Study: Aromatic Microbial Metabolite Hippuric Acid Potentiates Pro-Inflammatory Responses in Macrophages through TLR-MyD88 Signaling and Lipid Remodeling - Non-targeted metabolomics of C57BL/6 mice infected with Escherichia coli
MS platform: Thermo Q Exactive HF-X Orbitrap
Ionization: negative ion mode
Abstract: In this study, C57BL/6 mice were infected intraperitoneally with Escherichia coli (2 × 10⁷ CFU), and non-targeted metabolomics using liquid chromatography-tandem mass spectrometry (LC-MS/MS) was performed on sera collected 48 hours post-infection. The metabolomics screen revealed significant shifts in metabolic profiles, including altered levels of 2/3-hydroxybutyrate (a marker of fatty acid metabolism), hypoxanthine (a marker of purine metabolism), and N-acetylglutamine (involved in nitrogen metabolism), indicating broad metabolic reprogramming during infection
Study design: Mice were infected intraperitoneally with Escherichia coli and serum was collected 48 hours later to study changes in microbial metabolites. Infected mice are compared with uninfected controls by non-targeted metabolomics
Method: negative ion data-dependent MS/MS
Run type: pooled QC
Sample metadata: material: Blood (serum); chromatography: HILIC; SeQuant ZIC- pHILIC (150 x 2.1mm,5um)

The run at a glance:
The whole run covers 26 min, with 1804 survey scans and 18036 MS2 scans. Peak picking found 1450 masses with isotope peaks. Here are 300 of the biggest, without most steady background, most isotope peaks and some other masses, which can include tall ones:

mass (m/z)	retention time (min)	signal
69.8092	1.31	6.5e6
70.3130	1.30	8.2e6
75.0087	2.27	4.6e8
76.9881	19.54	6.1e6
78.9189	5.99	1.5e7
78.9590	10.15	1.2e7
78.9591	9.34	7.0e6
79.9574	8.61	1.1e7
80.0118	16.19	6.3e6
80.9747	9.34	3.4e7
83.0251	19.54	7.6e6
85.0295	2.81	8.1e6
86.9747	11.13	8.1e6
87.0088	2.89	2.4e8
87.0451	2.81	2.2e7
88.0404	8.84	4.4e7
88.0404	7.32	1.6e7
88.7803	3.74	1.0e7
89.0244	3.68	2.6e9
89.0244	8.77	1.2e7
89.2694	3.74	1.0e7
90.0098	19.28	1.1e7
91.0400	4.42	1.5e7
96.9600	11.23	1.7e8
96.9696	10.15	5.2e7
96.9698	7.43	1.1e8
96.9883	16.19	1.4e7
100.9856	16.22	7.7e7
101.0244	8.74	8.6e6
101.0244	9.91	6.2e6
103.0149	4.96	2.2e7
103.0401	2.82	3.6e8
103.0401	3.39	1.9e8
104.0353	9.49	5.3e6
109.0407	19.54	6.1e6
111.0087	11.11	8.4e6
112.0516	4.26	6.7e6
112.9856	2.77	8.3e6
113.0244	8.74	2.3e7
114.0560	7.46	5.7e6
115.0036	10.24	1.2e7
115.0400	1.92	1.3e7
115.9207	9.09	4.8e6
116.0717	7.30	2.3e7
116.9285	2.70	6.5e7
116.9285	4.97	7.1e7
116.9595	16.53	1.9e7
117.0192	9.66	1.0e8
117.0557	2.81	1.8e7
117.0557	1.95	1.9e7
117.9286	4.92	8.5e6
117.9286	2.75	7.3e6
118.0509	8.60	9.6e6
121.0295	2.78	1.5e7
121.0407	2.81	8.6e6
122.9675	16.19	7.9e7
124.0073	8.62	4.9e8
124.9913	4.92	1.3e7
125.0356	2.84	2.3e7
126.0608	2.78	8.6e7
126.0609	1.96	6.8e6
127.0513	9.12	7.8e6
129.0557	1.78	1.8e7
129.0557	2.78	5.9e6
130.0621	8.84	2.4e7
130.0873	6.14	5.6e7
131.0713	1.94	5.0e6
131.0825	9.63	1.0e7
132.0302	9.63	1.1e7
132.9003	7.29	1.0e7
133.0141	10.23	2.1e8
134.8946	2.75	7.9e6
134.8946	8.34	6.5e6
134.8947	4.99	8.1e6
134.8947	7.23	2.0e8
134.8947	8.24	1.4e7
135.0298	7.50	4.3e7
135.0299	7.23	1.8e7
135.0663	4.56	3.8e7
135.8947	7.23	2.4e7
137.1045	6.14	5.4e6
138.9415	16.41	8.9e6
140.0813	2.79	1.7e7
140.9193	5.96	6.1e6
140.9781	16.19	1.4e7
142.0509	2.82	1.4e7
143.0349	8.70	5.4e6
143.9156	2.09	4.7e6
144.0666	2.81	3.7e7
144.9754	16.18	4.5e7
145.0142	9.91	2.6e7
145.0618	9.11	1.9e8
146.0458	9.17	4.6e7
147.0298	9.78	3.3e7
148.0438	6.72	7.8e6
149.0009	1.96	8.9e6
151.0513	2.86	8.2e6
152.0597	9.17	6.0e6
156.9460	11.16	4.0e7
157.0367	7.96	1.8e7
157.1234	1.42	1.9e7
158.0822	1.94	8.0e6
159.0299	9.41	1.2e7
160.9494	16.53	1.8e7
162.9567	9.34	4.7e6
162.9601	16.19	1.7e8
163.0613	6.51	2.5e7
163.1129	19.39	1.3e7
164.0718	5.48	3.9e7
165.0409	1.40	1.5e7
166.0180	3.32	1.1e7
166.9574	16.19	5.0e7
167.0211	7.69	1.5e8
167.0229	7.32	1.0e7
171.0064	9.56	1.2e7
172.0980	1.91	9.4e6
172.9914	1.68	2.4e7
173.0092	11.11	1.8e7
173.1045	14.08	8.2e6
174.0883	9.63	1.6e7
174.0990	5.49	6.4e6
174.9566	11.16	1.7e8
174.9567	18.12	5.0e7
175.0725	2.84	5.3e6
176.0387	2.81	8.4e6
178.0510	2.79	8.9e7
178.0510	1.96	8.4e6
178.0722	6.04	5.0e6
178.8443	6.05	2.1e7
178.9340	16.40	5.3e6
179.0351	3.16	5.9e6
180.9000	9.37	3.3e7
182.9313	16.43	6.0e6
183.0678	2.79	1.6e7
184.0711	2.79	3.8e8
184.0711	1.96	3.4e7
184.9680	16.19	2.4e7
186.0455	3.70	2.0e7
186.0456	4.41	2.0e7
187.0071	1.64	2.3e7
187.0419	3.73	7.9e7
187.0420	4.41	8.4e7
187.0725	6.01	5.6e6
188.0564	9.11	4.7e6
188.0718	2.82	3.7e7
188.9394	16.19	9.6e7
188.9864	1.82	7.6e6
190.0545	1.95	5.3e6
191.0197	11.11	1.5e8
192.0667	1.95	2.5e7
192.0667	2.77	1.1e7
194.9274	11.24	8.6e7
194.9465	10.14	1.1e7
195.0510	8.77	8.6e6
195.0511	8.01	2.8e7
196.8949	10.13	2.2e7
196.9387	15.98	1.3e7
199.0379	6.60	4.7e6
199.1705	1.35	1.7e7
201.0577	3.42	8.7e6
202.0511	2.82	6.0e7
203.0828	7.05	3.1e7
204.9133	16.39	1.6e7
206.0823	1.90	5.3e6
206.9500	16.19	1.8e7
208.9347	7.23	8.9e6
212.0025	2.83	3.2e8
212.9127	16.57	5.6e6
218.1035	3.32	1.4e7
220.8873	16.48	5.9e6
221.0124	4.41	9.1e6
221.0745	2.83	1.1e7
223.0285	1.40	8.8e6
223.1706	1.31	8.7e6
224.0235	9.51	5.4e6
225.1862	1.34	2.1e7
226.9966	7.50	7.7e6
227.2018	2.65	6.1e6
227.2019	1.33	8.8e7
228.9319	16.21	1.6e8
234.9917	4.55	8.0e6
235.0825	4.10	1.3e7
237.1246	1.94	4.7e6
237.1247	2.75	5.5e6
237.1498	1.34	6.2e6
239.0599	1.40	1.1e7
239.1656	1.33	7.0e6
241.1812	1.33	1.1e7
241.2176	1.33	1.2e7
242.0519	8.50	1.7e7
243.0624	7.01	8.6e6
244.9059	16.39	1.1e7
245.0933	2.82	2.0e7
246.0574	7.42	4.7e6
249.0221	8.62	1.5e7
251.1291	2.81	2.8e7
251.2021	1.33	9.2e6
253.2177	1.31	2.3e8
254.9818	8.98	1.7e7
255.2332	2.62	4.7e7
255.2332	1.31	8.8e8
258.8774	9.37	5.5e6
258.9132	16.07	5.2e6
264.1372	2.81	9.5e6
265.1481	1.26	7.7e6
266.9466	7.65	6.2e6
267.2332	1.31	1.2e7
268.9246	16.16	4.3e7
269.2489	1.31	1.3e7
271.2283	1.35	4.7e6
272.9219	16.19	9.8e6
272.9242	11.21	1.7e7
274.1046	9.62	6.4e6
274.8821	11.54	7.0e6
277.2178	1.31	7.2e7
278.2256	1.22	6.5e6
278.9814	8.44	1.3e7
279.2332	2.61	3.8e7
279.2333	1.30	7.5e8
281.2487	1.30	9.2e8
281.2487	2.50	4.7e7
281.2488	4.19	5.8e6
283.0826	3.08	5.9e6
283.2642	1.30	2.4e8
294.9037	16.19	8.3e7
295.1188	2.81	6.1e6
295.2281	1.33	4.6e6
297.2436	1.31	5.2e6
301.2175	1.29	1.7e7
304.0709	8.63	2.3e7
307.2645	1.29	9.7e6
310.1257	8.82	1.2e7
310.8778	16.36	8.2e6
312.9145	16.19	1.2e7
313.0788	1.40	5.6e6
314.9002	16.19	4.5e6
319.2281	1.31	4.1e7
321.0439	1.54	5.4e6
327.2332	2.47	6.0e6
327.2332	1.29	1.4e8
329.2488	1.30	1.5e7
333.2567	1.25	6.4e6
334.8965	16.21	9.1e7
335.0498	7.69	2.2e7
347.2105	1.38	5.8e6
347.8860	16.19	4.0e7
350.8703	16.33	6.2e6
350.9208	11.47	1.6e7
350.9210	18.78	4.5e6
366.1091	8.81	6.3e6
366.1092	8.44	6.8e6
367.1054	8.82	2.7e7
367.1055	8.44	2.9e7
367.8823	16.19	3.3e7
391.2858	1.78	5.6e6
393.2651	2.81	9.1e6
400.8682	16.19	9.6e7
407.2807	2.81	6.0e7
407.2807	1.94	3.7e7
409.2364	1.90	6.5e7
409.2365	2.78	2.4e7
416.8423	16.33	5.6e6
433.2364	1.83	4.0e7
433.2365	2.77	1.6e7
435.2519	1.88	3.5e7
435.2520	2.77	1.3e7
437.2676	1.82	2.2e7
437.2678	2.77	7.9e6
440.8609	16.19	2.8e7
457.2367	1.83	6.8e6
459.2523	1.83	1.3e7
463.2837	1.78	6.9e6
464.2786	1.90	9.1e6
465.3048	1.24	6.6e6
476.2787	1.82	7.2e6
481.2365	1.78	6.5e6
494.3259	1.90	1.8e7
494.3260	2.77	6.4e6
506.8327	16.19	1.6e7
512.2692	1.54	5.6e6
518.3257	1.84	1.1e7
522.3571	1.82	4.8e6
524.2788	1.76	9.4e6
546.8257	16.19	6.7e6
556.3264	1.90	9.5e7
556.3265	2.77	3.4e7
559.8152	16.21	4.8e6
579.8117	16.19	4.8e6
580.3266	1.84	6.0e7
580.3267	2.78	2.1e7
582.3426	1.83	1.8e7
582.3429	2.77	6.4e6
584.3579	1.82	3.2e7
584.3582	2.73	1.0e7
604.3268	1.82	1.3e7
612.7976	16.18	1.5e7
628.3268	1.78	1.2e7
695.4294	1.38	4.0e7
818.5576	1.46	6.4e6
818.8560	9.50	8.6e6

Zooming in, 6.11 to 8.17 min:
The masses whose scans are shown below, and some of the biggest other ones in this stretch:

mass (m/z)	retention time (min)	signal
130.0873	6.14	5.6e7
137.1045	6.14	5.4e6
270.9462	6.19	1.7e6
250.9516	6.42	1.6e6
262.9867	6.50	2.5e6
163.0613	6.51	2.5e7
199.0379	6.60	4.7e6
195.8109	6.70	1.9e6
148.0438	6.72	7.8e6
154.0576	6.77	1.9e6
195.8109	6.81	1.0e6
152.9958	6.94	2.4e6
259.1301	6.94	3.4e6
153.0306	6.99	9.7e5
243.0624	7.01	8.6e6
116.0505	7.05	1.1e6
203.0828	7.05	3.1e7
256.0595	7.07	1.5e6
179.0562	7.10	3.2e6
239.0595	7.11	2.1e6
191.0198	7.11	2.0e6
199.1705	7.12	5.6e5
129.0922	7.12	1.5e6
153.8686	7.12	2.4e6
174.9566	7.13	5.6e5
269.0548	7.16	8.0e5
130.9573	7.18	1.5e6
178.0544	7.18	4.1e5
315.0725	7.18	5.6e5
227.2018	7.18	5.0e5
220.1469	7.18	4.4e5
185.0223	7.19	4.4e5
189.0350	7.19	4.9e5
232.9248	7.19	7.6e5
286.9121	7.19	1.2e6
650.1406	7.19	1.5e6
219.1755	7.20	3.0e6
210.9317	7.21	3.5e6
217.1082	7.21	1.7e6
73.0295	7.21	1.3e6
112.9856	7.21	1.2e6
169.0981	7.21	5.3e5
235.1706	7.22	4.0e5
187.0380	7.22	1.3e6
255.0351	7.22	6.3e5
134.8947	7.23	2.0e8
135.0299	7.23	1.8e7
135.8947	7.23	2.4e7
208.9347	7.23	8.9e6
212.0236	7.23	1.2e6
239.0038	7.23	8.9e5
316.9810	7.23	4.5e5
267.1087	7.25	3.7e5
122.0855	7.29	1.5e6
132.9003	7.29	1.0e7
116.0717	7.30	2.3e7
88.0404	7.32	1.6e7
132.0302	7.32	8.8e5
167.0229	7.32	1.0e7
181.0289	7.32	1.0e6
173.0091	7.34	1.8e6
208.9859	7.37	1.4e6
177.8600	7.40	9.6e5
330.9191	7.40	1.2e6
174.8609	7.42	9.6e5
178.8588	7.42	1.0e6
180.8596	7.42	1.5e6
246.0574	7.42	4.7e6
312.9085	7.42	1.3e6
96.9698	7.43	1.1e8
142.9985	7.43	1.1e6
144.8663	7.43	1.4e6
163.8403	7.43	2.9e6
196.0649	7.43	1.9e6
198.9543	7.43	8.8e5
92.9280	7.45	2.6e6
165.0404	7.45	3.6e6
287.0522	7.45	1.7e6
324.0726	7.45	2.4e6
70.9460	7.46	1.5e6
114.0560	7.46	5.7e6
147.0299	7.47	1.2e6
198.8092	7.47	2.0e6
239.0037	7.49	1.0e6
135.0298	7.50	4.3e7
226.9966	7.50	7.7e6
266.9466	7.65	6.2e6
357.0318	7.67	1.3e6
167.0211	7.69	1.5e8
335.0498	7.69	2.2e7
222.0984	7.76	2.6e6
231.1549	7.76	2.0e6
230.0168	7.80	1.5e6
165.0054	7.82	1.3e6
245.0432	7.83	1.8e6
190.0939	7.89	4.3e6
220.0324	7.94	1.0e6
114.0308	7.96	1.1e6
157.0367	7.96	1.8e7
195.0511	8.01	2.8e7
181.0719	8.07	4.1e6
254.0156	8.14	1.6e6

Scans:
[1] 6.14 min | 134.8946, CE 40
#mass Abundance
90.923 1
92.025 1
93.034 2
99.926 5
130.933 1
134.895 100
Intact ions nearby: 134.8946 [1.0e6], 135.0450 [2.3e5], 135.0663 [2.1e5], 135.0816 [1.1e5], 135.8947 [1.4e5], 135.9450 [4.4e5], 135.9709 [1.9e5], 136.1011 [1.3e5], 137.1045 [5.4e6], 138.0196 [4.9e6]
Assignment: Not annotated.

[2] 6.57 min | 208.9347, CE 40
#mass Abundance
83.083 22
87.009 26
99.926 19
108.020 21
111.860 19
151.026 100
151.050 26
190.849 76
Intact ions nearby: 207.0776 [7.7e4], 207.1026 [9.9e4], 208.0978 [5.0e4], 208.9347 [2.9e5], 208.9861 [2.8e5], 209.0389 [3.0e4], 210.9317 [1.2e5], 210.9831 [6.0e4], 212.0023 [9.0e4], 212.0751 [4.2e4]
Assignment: Unknown. The spectrum may be mixed.

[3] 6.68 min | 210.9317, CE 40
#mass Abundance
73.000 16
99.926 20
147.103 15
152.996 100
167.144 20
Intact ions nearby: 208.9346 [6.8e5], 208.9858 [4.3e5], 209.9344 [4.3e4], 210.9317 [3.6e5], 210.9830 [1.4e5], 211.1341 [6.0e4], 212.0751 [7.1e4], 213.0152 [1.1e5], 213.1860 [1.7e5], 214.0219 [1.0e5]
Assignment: No confident match or formula.

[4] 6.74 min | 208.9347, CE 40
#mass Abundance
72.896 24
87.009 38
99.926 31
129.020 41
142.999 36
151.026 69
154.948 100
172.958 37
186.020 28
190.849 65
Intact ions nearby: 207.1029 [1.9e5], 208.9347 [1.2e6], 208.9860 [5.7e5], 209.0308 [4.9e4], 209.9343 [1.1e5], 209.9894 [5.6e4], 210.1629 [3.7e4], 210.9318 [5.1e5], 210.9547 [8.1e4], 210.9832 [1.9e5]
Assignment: Losses from the precursor: HCl to 172.958.

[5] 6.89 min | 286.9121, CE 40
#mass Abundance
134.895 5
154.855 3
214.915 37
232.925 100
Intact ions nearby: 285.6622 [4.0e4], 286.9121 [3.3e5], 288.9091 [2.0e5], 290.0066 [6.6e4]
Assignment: Reads as inorganic or metal-containing ion.

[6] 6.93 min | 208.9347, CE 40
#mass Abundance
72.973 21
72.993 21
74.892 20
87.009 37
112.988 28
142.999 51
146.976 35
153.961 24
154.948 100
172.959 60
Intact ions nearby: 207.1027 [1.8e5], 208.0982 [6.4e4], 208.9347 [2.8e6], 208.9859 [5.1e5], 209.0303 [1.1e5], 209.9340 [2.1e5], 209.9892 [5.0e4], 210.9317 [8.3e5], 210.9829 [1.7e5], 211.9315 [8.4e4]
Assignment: Losses from the precursor: HCl to 172.959.

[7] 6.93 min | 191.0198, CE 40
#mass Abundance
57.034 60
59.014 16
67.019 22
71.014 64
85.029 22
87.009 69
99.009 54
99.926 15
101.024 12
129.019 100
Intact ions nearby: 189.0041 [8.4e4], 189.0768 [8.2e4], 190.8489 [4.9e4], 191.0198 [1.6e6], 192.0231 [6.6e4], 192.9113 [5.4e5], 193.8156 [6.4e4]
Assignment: Tentatively Citric acid, O=C(O)CC(O)(CC(=O)O)C(=O)O (C6H8O7, [M-H]-).
Candidates for C6H8O7 [M-H]-, with the chance of each:
Citric acid, O=C(O)CC(O)(CC(=O)O)C(=O)O 0.66
Glucaro-1,4-lactone, O=C1OC(C(O)C(=O)O)C(O)C1O 0.05
other 0.29
Assigned peaks:
129.019 C5H5O4- (CH2O3 lost)
101.024 C4H5O3- (C2H2O4 lost)
99.009 C4H3O3- (C2H4O4 lost)
87.009 C3H3O3-
85.029 C4H5O2-
71.014 C3H3O2-
67.019 C4H3O-
59.014 C2H3O2-
57.034 C3H5O-

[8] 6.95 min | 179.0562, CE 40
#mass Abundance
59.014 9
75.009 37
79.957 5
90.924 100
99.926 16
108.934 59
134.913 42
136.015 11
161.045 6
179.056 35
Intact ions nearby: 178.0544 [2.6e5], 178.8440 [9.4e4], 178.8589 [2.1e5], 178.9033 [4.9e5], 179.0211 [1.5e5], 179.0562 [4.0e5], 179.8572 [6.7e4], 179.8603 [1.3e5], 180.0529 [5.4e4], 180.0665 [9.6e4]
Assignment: Ion C6H11O6-, likely [M-H]- of C6H12O6; structure open. The spectrum may be mixed.

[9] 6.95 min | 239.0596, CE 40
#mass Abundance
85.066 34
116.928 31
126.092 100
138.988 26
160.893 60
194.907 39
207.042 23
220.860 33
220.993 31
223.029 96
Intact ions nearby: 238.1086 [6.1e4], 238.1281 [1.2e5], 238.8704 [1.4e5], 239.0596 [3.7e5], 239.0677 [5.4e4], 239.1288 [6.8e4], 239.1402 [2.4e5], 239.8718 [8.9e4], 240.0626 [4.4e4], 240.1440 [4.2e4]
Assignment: Tentative composition C11H12ClN2O2-. Another ion of the same compound would help confirm this. The spectrum may be mixed.

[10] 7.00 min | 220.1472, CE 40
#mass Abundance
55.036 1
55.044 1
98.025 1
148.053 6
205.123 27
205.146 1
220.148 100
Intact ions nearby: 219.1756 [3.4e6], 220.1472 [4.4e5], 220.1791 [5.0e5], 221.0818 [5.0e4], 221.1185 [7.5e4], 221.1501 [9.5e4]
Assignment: Formula candidates: C10H23NO2P- 0.11. The spectrum may be mixed.

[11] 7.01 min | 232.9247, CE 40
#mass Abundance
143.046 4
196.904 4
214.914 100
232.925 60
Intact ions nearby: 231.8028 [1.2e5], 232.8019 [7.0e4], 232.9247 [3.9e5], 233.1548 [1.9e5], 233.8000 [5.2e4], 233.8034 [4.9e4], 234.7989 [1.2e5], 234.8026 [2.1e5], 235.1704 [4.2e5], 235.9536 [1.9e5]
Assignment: Reads as inorganic or metal-containing ion. A better scan would help confirm this.

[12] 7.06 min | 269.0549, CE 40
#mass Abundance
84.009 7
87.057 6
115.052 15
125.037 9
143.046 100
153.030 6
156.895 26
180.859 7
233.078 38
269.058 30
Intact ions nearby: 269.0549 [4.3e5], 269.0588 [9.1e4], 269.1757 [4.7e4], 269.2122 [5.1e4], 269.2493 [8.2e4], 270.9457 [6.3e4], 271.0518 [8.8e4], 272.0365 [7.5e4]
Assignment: Ion C8H14ClN2O6-, likely [M+Cl]- of C8H14N2O6; structure open.
Candidates for C8H14N2O6 [M+Cl]-, with the chance of each:
O=CNCC(=O)NC1OC(CO)C(O)C1O 0.25
O=CNCC(=O)NC1OCC(O)C(O)C1O (in silico) 0.10
NC(=O)CN(C=O)C1OC(CO)C(O)C1O 0.06
other 0.59
Assigned peaks:
233.078 C8H13N2O6- (HCl lost)
153.030 C6H5N2O3-
143.046 C5H7N2O3-
115.052 C4H7N2O2-
87.057 C3H7N2O-
84.009 C3H2NO2-

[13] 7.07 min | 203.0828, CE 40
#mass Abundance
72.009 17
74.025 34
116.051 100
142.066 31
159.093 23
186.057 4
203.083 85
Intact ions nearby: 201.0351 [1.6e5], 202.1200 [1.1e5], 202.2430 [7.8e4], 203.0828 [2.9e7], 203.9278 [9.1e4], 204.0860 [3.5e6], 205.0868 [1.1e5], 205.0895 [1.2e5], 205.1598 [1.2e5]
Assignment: Putatively Tryptophan (C11H12N2O2, [M-H]-): NC(Cc1c[nH]c2ccccc12)C(=O)O. Belongs to Organoheterocyclic compounds > Indoles and derivatives.
Assigned peaks:
203.083 C11H11N2O2- precursor
186.057 C11H8NO2- (NH3 lost)
159.093 C10H11N2- (CO2 lost)
142.066 C10H8N- (CH3NO2 lost)
116.051 C8H6N- (piece *c1c[nH]c2ccccc12)
74.025 C2H4NO2- glycinate
72.009 C2H2NO2-

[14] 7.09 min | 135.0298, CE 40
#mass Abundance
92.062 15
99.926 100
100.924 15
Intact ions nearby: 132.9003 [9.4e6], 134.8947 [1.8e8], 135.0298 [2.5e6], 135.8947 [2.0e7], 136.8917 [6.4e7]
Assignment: Tentative composition C4H7O5-. The spectrum may be mixed.

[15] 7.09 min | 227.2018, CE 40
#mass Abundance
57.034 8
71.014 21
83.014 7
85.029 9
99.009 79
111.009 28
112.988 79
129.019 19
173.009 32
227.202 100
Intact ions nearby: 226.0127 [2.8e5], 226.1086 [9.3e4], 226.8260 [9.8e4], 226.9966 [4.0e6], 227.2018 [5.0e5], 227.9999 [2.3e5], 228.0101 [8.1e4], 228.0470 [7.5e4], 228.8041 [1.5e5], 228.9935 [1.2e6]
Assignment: Ion C14H27O2-, likely [M-H]- of C14H28O2; structure open. Much of the strong signal is not assigned to this ion. The spectrum may be mixed.

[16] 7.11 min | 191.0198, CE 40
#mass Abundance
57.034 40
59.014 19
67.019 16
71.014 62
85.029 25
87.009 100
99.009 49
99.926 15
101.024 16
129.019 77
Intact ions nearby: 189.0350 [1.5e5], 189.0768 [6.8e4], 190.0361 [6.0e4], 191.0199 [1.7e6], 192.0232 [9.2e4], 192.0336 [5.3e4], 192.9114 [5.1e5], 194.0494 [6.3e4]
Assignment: Tentatively Citric acid, O=C(O)CC(O)(CC(=O)O)C(=O)O (C6H8O7, [M-H]-).
Candidates for C6H8O7 [M-H]-, with the chance of each:
Citric acid, O=C(O)CC(O)(CC(=O)O)C(=O)O 0.66
Glucaro-1,4-lactone, O=C1OC(C(O)C(=O)O)C(O)C1O 0.05
other 0.29
Assigned peaks:
129.019 C5H5O4- (CH2O3 lost)
101.024 C4H5O3- (C2H2O4 lost)
99.009 C4H3O3- (C2H4O4 lost)
87.009 C3H3O3-
85.029 C4H5O2-
71.014 C3H3O2-
67.019 C4H3O-
59.014 C2H3O2-
57.034 C3H5O-

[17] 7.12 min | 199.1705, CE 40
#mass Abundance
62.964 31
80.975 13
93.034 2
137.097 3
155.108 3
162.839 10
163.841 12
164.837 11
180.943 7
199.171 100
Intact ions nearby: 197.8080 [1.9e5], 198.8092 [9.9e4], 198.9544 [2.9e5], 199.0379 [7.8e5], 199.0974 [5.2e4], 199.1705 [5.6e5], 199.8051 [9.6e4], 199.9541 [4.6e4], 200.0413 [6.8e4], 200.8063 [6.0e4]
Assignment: Tentative composition C12H23O2-. A better scan would help confirm this. The spectrum may be mixed.

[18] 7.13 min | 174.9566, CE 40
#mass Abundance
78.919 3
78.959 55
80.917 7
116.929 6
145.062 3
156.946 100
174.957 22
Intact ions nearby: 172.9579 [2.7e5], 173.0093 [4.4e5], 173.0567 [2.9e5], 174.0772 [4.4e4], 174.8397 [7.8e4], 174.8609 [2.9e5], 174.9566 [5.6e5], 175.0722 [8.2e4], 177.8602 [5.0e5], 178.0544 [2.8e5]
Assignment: [M-H]- of CH6O6P2, probably Medronic acid, O=P(O)(O)CP(=O)(O)O. Class: Organic phosphonic acids and derivatives.
Candidates for CH6O6P2 [M-H]-, with the chance of each:
Medronic acid, O=P(O)(O)CP(=O)(O)O 0.79
[hydroxy(hydroxymethyl)phosphoryl]phosphonic acid, O=P(O)(O)P(=O)(O)CO 0.05
other 0.16
Assigned peaks:
174.957 CH5O6P2- precursor
156.946 CH3O5P2- (H2O lost)
78.959 O3P- metaphosphate

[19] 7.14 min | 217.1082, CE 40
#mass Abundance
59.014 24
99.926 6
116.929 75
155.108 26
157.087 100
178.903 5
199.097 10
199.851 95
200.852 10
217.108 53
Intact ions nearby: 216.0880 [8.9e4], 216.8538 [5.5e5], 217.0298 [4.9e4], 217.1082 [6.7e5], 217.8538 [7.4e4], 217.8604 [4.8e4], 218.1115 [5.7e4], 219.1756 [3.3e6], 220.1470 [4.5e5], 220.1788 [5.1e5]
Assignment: Composition C10H17O5-; not identified further.

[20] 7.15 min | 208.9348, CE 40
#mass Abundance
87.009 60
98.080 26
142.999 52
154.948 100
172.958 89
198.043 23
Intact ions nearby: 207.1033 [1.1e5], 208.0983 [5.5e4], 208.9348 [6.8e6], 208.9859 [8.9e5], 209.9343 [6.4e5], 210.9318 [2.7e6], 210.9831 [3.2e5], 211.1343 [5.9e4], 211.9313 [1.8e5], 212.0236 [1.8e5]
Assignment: Losses from the precursor: HCl to 172.958.

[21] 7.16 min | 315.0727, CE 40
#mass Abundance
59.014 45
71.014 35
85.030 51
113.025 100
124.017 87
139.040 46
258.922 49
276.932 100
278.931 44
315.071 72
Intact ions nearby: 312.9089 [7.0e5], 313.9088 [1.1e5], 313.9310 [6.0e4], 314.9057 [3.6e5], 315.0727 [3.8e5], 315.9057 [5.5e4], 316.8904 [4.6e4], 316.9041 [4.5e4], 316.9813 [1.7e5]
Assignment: Ion C13H15O9-, likely [M-H]- of C13H16O9; structure open.
Candidates for C13H16O9 [M-H]-, with the chance of each:
2-methoxyhydroquinone glucuronide, COc1cc(OC2OC(C(=O)O)C(O)C(O)C2O)ccc1O 0.11
other 0.89
Assigned peaks:
315.071 C13H15O9- precursor
139.040 C7H7O3-
124.017 C6H4O3-•
113.025 C5H5O3-
85.030 C4H5O2-
71.014 C3H3O2-
59.014 C2H3O2-

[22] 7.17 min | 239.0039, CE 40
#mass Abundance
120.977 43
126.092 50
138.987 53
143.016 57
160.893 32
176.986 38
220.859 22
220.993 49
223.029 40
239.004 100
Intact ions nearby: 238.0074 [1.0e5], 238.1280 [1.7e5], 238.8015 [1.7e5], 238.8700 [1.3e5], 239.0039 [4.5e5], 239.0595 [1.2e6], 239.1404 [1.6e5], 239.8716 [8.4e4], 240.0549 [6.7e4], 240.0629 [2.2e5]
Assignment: Losses from the precursor: H2O to 220.993. The spectrum may be mixed.

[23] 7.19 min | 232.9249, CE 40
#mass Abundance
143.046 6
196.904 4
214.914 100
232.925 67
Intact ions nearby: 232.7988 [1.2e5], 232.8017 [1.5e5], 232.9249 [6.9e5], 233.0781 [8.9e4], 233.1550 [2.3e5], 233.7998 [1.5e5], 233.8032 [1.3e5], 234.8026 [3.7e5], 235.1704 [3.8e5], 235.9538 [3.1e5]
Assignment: Reads as inorganic or metal-containing ion. A better scan would help confirm this.

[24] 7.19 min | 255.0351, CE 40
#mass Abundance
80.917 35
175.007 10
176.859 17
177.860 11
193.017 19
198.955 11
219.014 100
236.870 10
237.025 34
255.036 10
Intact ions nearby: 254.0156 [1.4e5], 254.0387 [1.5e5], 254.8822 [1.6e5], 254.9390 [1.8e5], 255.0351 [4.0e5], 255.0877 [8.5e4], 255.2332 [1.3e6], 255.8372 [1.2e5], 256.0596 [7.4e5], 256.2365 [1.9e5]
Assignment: Losses from the precursor: H2O to 237.025, 2 H2O to 219.014. The spectrum may be mixed.

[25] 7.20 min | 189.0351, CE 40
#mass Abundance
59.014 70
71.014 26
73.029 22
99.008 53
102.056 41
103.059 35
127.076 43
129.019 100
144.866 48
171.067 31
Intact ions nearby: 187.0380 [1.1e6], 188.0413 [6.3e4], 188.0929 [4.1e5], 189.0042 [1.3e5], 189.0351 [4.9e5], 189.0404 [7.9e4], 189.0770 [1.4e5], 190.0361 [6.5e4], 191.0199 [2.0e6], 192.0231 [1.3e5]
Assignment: Unassigned.

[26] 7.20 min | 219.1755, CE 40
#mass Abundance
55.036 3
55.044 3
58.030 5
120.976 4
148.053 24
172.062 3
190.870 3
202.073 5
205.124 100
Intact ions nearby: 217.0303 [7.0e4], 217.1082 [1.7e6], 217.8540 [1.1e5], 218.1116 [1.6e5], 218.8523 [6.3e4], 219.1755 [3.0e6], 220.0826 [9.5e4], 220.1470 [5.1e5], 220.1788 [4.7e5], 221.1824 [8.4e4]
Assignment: Tentative composition C15H23O-. Much of the strong signal is not assigned to this ion.

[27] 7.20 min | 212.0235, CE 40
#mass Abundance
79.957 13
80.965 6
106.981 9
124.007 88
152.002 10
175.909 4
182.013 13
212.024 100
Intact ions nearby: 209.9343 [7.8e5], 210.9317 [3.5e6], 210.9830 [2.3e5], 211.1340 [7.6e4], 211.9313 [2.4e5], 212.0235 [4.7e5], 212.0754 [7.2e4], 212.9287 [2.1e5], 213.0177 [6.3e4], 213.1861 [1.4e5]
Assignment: Composition C5H10NO6S-; not identified further. Class: Organic sulfonic acids and derivatives.
Assigned peaks:
212.024 C5H10NO6S- precursor
182.013 C4H8NO5S- (CH2O lost)
152.002 C3H6NO4S- (C2H4O2 lost)
124.007 C2H6NO3S- (C3H4O3 lost)
106.981 C2H3O3S-
80.965 HO3S-

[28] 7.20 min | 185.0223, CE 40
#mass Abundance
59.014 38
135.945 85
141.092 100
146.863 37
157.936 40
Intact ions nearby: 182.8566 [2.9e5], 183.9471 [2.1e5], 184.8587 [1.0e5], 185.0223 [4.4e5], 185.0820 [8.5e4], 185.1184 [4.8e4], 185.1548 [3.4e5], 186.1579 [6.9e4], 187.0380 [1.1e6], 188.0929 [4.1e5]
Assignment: Reads as inorganic or metal-containing ion. A better scan would help confirm this. The spectrum may be mixed.

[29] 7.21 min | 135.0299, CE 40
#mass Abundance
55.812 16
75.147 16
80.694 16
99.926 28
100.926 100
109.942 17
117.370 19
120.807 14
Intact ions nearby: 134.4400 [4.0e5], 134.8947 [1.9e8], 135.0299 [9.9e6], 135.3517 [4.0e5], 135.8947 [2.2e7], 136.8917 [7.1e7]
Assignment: Composition C4H7O5-; not identified further. Much of the strong signal is not assigned to this ion. The spectrum may be mixed.

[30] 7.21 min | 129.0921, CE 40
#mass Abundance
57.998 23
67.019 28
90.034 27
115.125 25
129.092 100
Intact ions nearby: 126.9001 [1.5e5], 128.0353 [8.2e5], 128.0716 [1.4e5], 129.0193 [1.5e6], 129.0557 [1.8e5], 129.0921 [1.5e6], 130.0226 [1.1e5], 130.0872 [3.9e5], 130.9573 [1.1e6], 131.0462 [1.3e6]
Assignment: Ion C7H13O2-, likely [M-H]- of C7H14O2; structure open. The spectrum may be mixed.

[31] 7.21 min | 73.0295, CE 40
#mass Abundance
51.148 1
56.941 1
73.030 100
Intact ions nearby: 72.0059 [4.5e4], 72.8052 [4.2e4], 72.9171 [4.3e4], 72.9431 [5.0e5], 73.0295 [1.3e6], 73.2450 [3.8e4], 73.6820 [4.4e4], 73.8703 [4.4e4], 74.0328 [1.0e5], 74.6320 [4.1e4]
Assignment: Composition C3H5O2-; not identified further. Possibly formed in the source.

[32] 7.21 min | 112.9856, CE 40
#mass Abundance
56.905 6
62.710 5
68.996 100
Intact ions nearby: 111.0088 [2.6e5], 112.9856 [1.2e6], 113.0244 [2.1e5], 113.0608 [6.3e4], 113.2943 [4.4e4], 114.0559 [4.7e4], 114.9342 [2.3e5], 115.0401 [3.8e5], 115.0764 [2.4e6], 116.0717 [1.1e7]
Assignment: Tentatively Trifluoroacetic acid, O=C(O)C(F)(F)F (C2HF3O2, [M-H]-). Class: Carboxylic acids and derivatives. A better scan would help confirm this.
Candidates for C2HF3O2 [M-H]-, with the chance of each:
Trifluoroacetic acid, O=C(O)C(F)(F)F 0.67
2,2-difluoro-2-hydroxyacetyl fluoride, O=C(F)C(O)(F)F 0.03
other 0.30
Assigned peaks:
68.996 CF3- (CO2 lost)

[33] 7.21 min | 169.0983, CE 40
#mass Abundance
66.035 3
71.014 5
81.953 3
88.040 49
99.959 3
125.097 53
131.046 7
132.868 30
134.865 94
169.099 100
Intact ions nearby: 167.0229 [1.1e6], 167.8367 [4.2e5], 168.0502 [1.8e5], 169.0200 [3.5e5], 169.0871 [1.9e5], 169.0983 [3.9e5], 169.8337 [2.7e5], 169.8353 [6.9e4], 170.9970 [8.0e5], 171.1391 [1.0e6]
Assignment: Tentative composition C8H13N2O2-. The call may need more than this one scan. The spectrum may be mixed.

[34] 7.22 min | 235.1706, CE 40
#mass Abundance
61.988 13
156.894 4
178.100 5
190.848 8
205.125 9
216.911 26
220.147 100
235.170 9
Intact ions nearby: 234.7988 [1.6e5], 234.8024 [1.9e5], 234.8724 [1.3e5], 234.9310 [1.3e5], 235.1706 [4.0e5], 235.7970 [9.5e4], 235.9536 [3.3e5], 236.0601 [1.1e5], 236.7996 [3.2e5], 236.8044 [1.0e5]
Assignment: Formula candidates: C15H23O2- 0.33. The spectrum may be mixed.

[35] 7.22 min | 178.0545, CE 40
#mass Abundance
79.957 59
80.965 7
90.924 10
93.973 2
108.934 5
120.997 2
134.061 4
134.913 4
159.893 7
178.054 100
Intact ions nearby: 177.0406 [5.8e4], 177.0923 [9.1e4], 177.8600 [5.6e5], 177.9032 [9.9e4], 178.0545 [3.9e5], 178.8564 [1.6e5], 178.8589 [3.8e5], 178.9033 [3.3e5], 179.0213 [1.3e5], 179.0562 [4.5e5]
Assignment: Unknown. The spectrum may be mixed.

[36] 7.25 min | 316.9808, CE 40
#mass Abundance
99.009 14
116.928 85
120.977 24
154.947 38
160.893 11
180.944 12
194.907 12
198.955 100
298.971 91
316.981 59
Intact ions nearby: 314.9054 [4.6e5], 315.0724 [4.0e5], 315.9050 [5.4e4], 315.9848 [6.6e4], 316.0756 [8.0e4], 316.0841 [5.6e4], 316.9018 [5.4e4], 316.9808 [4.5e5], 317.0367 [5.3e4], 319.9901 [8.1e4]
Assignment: Reads as inorganic or metal-containing ion.

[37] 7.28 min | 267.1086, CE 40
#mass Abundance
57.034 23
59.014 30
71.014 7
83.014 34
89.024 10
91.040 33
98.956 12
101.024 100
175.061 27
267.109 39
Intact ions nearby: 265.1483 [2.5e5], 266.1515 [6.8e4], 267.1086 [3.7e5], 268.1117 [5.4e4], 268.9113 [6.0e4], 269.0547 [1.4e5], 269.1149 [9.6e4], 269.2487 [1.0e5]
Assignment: Composition C10H19O8-; not identified further.
Assigned peaks:
267.109 C10H19O8- precursor
175.061 C7H11O5- (C3H8O3 lost)
101.024 C4H5O3-
91.040 C3H7O3-
89.024 C3H5O3-
83.014 C4H3O2-
71.014 C3H3O2-
59.014 C2H3O2-
57.034 C3H5O-

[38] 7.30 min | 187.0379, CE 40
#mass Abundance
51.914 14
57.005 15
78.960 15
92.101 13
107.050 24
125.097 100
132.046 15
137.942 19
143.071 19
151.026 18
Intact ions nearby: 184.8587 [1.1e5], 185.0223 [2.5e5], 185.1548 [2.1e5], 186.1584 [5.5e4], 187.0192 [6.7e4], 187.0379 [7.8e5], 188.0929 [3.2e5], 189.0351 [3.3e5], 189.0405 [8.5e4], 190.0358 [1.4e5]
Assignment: Not annotated.

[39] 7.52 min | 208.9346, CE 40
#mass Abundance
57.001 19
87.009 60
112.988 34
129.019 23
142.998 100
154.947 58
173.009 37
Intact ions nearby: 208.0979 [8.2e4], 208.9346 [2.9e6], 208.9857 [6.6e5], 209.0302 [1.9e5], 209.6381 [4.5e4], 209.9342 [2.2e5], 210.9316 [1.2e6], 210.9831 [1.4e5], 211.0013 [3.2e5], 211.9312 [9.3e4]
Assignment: Unknown.

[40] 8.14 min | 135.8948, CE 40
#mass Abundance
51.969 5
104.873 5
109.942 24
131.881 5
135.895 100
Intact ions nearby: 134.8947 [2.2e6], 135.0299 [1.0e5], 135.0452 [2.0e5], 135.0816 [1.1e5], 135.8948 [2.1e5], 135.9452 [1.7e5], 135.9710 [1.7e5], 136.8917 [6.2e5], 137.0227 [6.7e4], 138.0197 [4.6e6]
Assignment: Reads as inorganic or metal-containing ion. The spectrum may be mixed.

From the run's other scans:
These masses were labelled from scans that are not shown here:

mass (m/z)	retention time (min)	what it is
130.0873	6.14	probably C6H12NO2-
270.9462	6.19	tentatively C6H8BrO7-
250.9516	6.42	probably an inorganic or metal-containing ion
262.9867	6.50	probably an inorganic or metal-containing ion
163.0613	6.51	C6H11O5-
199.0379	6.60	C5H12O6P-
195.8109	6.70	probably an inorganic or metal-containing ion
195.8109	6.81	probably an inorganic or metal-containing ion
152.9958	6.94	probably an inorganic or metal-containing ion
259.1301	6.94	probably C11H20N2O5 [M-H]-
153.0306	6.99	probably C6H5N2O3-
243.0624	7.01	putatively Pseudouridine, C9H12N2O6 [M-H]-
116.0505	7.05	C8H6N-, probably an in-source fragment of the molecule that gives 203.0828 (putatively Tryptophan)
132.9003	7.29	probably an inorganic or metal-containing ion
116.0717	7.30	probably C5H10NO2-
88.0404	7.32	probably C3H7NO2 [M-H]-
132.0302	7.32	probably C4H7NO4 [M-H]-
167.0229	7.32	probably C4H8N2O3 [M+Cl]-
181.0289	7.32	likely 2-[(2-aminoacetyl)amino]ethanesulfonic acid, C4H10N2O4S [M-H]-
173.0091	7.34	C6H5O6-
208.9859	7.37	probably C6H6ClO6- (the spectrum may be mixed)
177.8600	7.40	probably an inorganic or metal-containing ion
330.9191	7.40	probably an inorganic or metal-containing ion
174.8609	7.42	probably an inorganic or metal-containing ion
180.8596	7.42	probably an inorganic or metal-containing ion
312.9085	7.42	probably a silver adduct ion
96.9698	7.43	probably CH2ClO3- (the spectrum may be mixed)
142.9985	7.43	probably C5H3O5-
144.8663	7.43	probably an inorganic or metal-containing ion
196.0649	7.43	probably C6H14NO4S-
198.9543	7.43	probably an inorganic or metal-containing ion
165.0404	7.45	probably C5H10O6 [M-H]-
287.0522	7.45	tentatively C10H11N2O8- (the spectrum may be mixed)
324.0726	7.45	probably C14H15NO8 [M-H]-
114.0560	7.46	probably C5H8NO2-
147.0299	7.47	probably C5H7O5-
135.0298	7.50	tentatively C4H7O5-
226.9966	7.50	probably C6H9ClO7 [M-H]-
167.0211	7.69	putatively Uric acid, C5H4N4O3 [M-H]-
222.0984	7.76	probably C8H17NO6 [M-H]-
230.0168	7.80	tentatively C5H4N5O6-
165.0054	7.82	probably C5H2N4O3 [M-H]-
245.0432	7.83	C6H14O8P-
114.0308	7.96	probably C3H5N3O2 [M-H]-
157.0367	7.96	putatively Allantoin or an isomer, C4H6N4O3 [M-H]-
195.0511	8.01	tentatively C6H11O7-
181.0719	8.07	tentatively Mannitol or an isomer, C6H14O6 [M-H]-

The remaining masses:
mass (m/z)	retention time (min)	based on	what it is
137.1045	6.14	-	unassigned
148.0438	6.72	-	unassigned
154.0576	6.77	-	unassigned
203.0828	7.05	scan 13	putatively Tryptophan, C11H12N2O2 [M-H]-
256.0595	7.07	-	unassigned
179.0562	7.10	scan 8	probably C6H12O6 [M-H]- (the spectrum may be mixed)
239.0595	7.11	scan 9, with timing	probably [M+Cl]- of the molecule that gives 203.0828 (putatively Tryptophan)
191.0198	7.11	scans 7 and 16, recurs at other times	tentatively Citric acid, C6H8O7 [M-H]- (perhaps background, or a peak's tail)
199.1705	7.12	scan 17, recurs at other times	tentatively C12H23O2- (the spectrum may be mixed) (perhaps background, or a peak's tail)
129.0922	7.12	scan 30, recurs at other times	probably C7H14O2 [M-H]- (the spectrum may be mixed) (perhaps background, or a peak's tail)
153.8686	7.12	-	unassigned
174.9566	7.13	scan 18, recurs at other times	likely Medronic acid, CH6O6P2 [M-H]- (perhaps background, or a peak's tail)
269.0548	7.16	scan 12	probably C8H14N2O6 [M+Cl]-
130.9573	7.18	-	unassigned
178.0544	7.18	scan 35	unassigned
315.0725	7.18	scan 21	probably C13H16O9 [M-H]-
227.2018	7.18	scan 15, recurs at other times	probably C14H28O2 [M-H]- (the spectrum may be mixed) (perhaps background, or a peak's tail)
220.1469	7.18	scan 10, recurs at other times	unassigned (perhaps background, or a peak's tail)
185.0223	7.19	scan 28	probably an inorganic or metal-containing ion
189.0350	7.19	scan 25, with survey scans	probably an isotope peak of 187.0380
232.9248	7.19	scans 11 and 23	probably an inorganic or metal-containing ion
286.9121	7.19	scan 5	probably an inorganic or metal-containing ion
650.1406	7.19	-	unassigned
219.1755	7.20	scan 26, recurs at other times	tentatively C15H23O- (the spectrum may be mixed) (perhaps background, or a peak's tail)
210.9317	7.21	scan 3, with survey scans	probably an isotope peak of 208.9347
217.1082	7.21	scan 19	probably C10H17O5-
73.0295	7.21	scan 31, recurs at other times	probably C3H5O2- (perhaps background, or a peak's tail)
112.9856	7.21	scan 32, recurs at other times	tentatively Trifluoroacetic acid, C2HF3O2 [M-H]-, usually a lab contaminant (perhaps background, or a peak's tail)
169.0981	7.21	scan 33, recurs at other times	tentatively C8H13N2O2- (the spectrum may be mixed) (perhaps background, or a peak's tail)
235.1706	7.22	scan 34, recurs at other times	unassigned (perhaps background, or a peak's tail)
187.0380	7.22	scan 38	unassigned
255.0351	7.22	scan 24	unassigned
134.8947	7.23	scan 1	unassigned
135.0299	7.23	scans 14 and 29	tentatively C4H7O5- (the spectrum may be mixed)
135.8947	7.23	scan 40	probably an inorganic or metal-containing ion
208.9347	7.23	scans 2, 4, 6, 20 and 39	unassigned
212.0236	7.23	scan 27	C5H10NO6S-
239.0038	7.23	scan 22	unassigned
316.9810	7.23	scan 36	probably an inorganic or metal-containing ion
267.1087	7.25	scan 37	C10H19O8-
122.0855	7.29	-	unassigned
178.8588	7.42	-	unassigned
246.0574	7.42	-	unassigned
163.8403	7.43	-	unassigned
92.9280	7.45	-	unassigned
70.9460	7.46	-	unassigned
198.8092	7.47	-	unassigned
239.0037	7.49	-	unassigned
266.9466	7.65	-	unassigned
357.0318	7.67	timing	probably [2M+Na-2H]- of the molecule that gives 167.0211 (putatively Uric acid)
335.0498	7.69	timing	probably [2M-H]- of the molecule that gives 167.0211 (putatively Uric acid)
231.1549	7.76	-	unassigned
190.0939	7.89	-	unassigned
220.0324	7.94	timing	probably [M+NO3]- of the molecule that gives 157.0367 (putatively Allantoin or an isomer)
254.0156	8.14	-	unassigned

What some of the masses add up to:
- At 7.05 min, 3 masses probably come from one molecule, putatively Tryptophan (C11H12N2O2): 203.0828 [M-H]-, 239.0595 [M+Cl]- and 116.0505 fragment.
- At 7.69 min, 3 masses probably come from one molecule, putatively Uric acid (C5H4N4O3): 167.0211 [M-H]-, 335.0498 [2M-H]- and 357.0318 [2M+Na-2H]-.
- At 7.96 min, 2 masses probably come from one molecule, putatively Allantoin or an isomer (C4H6N4O3): 157.0367 [M-H]- and 220.0324 [M+NO3]-.